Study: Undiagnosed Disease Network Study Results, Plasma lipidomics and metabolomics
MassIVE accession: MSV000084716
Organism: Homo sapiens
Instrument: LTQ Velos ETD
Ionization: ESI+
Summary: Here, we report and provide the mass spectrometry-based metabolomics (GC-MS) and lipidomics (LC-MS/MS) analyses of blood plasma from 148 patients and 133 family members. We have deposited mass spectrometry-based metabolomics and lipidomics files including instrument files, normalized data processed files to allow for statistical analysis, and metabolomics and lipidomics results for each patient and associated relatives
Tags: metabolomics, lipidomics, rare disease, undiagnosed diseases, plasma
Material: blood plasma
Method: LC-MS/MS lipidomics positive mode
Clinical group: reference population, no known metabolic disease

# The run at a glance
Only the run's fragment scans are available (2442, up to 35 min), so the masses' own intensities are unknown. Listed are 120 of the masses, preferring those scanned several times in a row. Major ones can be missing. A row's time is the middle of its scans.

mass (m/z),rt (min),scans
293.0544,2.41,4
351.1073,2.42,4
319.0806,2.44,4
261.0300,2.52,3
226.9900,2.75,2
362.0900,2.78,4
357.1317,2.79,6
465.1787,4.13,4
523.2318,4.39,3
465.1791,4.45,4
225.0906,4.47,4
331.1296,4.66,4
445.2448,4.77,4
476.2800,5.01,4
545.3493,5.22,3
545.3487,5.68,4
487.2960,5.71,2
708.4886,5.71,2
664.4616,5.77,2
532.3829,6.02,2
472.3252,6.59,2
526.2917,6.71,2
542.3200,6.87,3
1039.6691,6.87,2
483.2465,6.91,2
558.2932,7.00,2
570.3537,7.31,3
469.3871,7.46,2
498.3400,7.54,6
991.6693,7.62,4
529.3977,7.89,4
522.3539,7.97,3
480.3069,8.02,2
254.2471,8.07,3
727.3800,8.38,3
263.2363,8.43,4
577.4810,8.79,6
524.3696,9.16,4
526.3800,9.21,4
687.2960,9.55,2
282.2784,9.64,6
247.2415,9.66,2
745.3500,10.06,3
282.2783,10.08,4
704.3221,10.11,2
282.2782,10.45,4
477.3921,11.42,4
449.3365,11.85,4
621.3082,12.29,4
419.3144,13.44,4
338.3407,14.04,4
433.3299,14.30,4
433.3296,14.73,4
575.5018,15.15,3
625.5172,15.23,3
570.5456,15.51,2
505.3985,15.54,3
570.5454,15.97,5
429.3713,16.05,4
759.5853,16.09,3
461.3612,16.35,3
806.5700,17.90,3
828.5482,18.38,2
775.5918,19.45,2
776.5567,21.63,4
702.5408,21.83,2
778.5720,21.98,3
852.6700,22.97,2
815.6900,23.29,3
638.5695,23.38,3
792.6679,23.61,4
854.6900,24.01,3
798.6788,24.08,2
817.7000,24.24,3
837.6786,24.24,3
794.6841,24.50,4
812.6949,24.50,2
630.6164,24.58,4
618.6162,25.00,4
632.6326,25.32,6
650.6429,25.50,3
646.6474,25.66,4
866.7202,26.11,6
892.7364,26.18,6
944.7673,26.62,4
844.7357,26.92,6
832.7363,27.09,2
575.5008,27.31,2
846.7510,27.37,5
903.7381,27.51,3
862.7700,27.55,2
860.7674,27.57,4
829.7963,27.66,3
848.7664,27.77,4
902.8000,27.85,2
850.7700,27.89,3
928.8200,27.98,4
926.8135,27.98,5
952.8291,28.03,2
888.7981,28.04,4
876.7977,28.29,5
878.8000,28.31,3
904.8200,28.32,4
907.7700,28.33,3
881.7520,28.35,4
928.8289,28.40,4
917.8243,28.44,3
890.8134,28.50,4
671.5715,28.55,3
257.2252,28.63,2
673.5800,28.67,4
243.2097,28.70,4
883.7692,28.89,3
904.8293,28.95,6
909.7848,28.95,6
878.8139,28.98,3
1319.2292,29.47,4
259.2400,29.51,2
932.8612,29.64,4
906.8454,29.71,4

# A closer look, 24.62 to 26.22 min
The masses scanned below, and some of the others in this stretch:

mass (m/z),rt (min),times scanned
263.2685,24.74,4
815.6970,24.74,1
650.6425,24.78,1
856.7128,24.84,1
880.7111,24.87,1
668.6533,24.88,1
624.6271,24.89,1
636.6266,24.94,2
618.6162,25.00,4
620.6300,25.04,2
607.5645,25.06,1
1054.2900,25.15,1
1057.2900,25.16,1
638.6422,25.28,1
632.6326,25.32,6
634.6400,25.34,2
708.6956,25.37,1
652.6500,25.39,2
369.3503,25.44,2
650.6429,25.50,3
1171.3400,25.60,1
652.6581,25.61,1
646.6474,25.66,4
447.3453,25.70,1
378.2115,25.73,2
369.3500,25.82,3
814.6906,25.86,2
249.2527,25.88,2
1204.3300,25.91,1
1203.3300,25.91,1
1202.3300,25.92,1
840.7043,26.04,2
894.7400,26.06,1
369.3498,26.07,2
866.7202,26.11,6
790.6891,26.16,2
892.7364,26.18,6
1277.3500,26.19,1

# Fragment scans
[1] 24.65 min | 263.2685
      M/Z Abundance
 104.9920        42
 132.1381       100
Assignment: Tentative composition C14H35N2O2+. A better scan would help confirm this. (p = 0.73).
Fragment ions:
  132.1381 C7H18NO+

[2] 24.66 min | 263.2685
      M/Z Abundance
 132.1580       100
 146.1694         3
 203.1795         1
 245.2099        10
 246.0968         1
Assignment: Tentative composition C14H35N2O2+. A better scan would help confirm this.

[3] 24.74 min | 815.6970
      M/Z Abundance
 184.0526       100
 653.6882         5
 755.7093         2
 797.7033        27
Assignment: A weak lead: SM 42:1;O2, C47H95N2O6P, [M+H]+. (p = 0.64).
Fragment ions:
  653.6882 C42H89N2O2+

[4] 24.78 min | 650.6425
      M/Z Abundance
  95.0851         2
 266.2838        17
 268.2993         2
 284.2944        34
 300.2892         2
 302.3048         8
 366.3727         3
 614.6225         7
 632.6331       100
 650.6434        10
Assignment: A weak lead: Cer 42:1;O2, C42H83NO3, [M+H]+. (p = 0.67).
Fragment ions:
  650.6434 C42H84NO3+ precursor
  632.6331 C42H82NO2+
  614.6225 C42H80NO+
  302.3048 C18H40NO2+
  284.2944 C18H38NO+
  266.2838 C18H36N+

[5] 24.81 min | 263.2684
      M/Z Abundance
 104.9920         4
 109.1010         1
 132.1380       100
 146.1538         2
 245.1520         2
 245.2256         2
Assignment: Tentative composition C14H35N2O2+. (p = 0.74).
Fragment ions:
  132.1380 C7H18NO+

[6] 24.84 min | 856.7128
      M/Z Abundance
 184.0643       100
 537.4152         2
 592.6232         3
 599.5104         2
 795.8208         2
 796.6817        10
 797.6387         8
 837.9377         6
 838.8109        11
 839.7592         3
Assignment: Tentative composition C50H99NO7P+. A better scan would help confirm this. (p = 0.79).
Fragment ions:
  797.6387 C47H90O7P+

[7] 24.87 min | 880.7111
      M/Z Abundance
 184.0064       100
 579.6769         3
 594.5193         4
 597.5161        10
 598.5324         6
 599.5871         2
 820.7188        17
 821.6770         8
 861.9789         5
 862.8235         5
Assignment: Tentative composition C52H99NO7P+. A better scan would help confirm this. (p = 0.79).
Fragment ions:
  821.6770 C50H94O6P+
  598.5324 C36H73NO3P+
  594.5193 C33H73NO5P+

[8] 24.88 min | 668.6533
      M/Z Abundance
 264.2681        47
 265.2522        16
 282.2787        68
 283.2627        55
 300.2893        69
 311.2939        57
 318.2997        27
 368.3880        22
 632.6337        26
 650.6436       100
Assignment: Probably Cer 42:0;O3, C42H85NO4, as [M+H]+. (p = 0.75).
Fragment ions:
  650.6436 C42H84NO3+
  632.6337 C42H82NO2+
  368.3880 C24H50NO+
  318.2997 C18H40NO3+
  311.2939 C20H39O2+
  300.2893 C18H38NO2+
  283.2627 C18H35O2+
  282.2787 C18H36NO+
  265.2522 C18H33O+
  264.2681 C18H34N+

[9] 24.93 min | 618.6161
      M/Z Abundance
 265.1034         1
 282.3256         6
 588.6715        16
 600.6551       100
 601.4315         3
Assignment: Likely inorganic or metal-containing ion. A better scan would help confirm this. (p = 0.78)

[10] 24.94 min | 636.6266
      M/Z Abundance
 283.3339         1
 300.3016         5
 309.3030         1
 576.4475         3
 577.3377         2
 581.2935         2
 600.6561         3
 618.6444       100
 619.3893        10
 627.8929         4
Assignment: Tentative composition C41H82NO3+. This ion alone may not settle the call. Much of the strong signal is not assigned to this ion.

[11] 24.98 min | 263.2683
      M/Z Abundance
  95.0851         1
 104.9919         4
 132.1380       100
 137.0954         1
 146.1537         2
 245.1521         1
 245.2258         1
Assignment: Tentative composition C14H35N2O2+. (p = 0.74).
Fragment ions:
  132.1380 C7H18NO+

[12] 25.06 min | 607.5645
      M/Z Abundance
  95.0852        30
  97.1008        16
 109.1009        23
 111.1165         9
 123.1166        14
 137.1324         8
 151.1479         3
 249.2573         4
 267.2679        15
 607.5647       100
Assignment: Ion formula C39H75O4+; adduct and structure open. (p = 1.00). Class: Glycerolipids.
Fragment ions:
  607.5647 C39H75O4+ precursor
  267.2679 C18H35O+
  249.2573 C18H33+
  151.1479 C11H19+
  137.1324 C10H17+
  123.1166 C9H15+
  111.1165 C8H15+
  109.1009 C8H13+
  97.1008 C7H13+
  95.0852 C7H11+

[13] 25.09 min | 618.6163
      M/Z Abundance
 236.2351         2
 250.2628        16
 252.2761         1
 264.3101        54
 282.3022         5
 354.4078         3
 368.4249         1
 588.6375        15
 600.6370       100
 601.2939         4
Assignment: Ion formula C41H80NO2+; adduct and structure open. A better scan would help confirm this. Much of the strong signal is not assigned to this ion.

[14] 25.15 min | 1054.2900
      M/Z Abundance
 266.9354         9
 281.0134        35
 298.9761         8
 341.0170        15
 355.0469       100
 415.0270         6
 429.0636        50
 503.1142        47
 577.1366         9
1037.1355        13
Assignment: Likely siloxane background ion. A better scan would help confirm this. (p = 0.93)

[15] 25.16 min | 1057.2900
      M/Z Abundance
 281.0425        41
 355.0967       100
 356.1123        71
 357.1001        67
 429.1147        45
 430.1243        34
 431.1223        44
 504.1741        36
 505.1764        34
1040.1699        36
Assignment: Likely siloxane background ion. A better scan would help confirm this. (p = 0.93)

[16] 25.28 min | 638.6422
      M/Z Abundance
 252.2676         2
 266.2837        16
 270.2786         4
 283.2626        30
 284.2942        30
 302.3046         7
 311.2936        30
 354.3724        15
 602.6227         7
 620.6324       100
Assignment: Probably Cer 41:0;O2, C41H83NO3, as [M+H]+. (p = 0.80).
Fragment ions:
  620.6324 C41H82NO2+
  602.6227 C41H80NO+
  354.3724 C23H48NO+
  311.2936 C20H39O2+
  302.3046 C18H40NO2+
  284.2942 C18H38NO+
  283.2626 C18H35O2+
  266.2837 C18H36N+

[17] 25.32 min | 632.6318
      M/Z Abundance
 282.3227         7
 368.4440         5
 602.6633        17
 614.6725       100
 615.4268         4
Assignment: Ion formula C42H82NO2+; adduct and structure open. A better scan would help confirm this. Much of the strong signal is not assigned to this ion.

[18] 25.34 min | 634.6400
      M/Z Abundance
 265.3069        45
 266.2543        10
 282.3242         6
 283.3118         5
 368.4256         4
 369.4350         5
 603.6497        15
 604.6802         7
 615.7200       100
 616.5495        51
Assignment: Likely inorganic or metal-containing ion. (p = 0.80)

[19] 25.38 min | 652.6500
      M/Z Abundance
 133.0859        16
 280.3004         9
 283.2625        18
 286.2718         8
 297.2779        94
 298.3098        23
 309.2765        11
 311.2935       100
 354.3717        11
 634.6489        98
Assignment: Low-mass fragments fit 133.0859 C6H13O3+.

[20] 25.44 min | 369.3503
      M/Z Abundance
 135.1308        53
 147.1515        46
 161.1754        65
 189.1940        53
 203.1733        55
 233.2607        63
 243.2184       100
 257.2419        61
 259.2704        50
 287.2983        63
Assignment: Ion formula C27H45+; adduct and structure open. A better scan would help confirm this. Much of the strong signal is not assigned to this ion.

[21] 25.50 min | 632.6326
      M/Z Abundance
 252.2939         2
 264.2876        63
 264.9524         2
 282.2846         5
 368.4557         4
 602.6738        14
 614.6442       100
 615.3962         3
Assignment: Ion formula C42H82NO2+; adduct and structure open. A better scan would help confirm this. Much of the strong signal is not assigned to this ion.

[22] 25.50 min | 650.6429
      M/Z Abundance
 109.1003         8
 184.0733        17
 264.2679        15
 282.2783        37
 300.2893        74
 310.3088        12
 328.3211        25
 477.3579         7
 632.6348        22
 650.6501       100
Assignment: Candidate ion formulas, none certain: C42H84NO3+, score 0.92. Top candidate: [M+H]+ of C42H83NO3. Assuming C42H84NO3+: assigned product ions: 328.3211 C20H42NO2+, 310.3088 C20H40NO+, 300.2893 C18H38NO2+, 282.2783 C18H36NO+, 264.2679 C18H34N+, 109.1003 C8H13+. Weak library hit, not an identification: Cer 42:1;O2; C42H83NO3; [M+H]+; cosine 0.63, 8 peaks.

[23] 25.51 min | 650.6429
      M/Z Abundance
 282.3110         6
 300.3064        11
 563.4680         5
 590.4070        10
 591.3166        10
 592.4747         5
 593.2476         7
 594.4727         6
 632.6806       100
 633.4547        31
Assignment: Ion formula C42H84NO3+; adduct and structure open. A better scan would help confirm this.

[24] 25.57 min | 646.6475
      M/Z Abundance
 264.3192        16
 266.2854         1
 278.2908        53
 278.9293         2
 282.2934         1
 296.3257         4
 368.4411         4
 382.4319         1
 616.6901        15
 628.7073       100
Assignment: Tentative composition C43H84NO2+. A better scan would help confirm this. Much of the strong signal is not assigned to this ion.

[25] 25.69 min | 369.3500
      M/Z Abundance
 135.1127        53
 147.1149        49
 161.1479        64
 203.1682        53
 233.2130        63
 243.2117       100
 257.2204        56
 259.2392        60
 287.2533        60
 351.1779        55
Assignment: Tentative composition C27H45+. A better scan would help confirm this. Much of the strong signal is not assigned to this ion.

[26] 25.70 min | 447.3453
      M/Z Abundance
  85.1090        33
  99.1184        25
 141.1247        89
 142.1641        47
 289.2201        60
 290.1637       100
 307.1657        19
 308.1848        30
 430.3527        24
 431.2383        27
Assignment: Tentative composition C28H47O4+. Much of the strong signal is not assigned to this ion.

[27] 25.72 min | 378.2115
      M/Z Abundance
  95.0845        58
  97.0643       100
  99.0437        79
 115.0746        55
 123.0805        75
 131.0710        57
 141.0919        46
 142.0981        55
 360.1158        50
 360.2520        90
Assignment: Tentative composition C17H32NO8+. This spectrum alone may not be enough to confirm it. (p = 0.58).
Fragment ions:
  123.0805 C8H11O+
  115.0746 C6H11O2+
  99.0437 C5H7O2+
  97.0643 C6H9O+
  95.0845 C7H11+

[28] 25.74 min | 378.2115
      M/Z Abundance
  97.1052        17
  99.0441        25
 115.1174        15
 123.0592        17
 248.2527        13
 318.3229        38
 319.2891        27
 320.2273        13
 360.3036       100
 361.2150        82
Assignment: Low-mass fragments fit 99.0441 C5H7O2+.

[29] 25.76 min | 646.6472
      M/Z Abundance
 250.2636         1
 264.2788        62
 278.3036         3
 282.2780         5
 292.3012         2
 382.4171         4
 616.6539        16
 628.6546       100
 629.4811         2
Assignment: Tentative composition C43H84NO2+. A better scan would help confirm this. Much of the strong signal is not assigned to this ion.

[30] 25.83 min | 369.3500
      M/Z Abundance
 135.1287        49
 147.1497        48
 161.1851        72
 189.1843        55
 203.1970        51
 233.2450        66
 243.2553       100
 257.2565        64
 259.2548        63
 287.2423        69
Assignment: Tentative composition C27H45+. A better scan would help confirm this. Much of the strong signal is not assigned to this ion.

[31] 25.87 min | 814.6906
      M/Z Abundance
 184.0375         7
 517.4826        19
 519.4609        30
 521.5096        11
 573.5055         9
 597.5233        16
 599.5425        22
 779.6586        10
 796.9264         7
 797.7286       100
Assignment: Tentative composition C51H92NO6+. A better scan would help confirm this.

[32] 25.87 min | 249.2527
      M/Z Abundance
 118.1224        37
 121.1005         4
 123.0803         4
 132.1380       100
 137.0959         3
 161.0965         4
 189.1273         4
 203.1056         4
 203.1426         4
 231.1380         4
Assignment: Low-mass fragments fit 132.1380 C7H18NO+, 118.1224 C6H16NO+.

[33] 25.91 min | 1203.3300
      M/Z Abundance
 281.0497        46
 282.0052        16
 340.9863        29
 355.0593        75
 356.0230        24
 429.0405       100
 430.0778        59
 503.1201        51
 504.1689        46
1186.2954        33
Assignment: Likely siloxane background ion. A better scan would help confirm this. (p = 0.93)

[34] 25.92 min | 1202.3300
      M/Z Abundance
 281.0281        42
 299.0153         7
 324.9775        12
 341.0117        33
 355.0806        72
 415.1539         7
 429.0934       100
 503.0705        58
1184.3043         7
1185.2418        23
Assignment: Likely siloxane background ion. A better scan would help confirm this. (p = 0.93)

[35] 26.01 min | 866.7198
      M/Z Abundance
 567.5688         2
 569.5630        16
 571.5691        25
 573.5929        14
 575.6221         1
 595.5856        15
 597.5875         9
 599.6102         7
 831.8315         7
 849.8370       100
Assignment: Tentative composition C55H96NO6+. A better scan would help confirm this. Much of the strong signal is not assigned to this ion.

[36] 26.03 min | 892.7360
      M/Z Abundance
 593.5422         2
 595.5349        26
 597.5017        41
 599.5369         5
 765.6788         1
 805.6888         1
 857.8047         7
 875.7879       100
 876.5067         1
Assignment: Tentative composition C57H98NO6+. A better scan would help confirm this. Much of the strong signal is not assigned to this ion.

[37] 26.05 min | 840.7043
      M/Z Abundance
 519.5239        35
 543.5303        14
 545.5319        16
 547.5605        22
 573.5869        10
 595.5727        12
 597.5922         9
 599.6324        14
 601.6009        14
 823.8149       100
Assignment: Tentative composition C53H94NO6+.

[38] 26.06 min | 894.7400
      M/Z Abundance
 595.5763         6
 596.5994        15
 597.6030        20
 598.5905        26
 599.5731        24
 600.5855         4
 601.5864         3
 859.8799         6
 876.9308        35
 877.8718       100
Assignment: Tentative composition C57H98NO6+. What was isolated is the M+2 isotope of that ion.

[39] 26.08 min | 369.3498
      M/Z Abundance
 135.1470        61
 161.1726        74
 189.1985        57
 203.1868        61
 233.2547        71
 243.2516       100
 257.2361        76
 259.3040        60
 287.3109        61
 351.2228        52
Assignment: Ion formula C27H45+; adduct and structure open. A better scan would help confirm this. Much of the strong signal is not assigned to this ion.

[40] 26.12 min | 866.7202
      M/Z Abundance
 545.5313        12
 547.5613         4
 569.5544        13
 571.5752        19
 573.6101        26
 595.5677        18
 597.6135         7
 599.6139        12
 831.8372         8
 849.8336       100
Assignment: Tentative composition C55H96NO6+. A better scan would help confirm this.

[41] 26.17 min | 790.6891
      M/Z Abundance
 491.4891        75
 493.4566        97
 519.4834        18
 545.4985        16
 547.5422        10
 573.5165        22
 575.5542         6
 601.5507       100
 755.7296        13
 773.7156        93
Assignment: Ion formula C49H92NO6+; adduct and structure open. A better scan would help confirm this.

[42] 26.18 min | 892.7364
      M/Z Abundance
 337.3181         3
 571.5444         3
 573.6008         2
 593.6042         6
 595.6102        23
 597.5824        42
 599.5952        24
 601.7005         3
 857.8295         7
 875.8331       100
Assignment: Tentative composition C57H98NO6+. Much of the strong signal is not assigned to this ion.

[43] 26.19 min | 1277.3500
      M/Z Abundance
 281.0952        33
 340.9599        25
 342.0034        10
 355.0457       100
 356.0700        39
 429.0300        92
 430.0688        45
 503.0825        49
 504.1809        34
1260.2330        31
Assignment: Likely siloxane background ion. A better scan would help confirm this. (p = 0.93)

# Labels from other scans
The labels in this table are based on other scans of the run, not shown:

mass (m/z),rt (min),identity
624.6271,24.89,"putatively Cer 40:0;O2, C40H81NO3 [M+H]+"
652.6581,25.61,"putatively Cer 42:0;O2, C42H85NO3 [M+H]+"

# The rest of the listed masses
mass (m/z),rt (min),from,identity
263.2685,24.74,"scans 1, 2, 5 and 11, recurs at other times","tentatively C14H35N2O2+ (perhaps background, or a peak's tail)"
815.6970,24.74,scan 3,"tentatively SM 42:1;O2, C47H95N2O6P [M+H]+"
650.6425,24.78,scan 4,"tentatively Cer 42:1;O2, C42H83NO3 [M+H]+"
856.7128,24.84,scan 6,tentatively C50H99NO7P+
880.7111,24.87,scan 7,tentatively C52H99NO7P+
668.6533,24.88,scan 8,"likely Cer 42:0;O3, C42H85NO4 [M+H]+"
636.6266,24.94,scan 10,tentatively C41H82NO3+ (the spectrum may be mixed)
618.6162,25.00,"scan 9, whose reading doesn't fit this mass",no label
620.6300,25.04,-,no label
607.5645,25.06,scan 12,C39H75O4+
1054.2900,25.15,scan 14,probably a siloxane background ion
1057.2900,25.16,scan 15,probably a siloxane background ion
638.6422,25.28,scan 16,"likely Cer 41:0;O2, C41H83NO3 [M+H]+"
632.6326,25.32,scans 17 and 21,probably C42H82NO2+ (the spectrum may be mixed)
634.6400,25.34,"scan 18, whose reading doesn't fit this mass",no label
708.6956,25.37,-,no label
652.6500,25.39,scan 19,no label
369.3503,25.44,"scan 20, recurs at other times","probably C27H45+ (the spectrum may be mixed) (perhaps background, or a peak's tail)"
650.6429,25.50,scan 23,probably C42H84NO3+
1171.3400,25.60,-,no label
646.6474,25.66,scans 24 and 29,tentatively C43H84NO2+ (the spectrum may be mixed)
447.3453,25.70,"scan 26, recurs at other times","tentatively C28H47O4+ (the spectrum may be mixed) (perhaps background, or a peak's tail)"
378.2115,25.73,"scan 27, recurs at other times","tentatively C17H32NO8+ (perhaps background, or a peak's tail)"
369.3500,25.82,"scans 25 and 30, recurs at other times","tentatively C27H45+ (the spectrum may be mixed) (perhaps background, or a peak's tail)"
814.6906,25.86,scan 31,tentatively C51H92NO6+
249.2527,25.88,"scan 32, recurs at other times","no label (perhaps background, or a peak's tail)"
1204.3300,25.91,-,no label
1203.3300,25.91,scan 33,probably a siloxane background ion
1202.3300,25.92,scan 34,probably a siloxane background ion
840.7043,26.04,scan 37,tentatively C53H94NO6+
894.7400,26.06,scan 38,perhaps an isotope peak of C57H98NO6+
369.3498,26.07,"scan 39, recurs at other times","probably C27H45+ (the spectrum may be mixed) (perhaps background, or a peak's tail)"
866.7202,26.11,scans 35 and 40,tentatively C55H96NO6+ (the spectrum may be mixed)
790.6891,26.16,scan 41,probably C49H92NO6+
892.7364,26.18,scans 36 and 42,tentatively C57H98NO6+ (the spectrum may be mixed)
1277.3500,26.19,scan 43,probably a siloxane background ion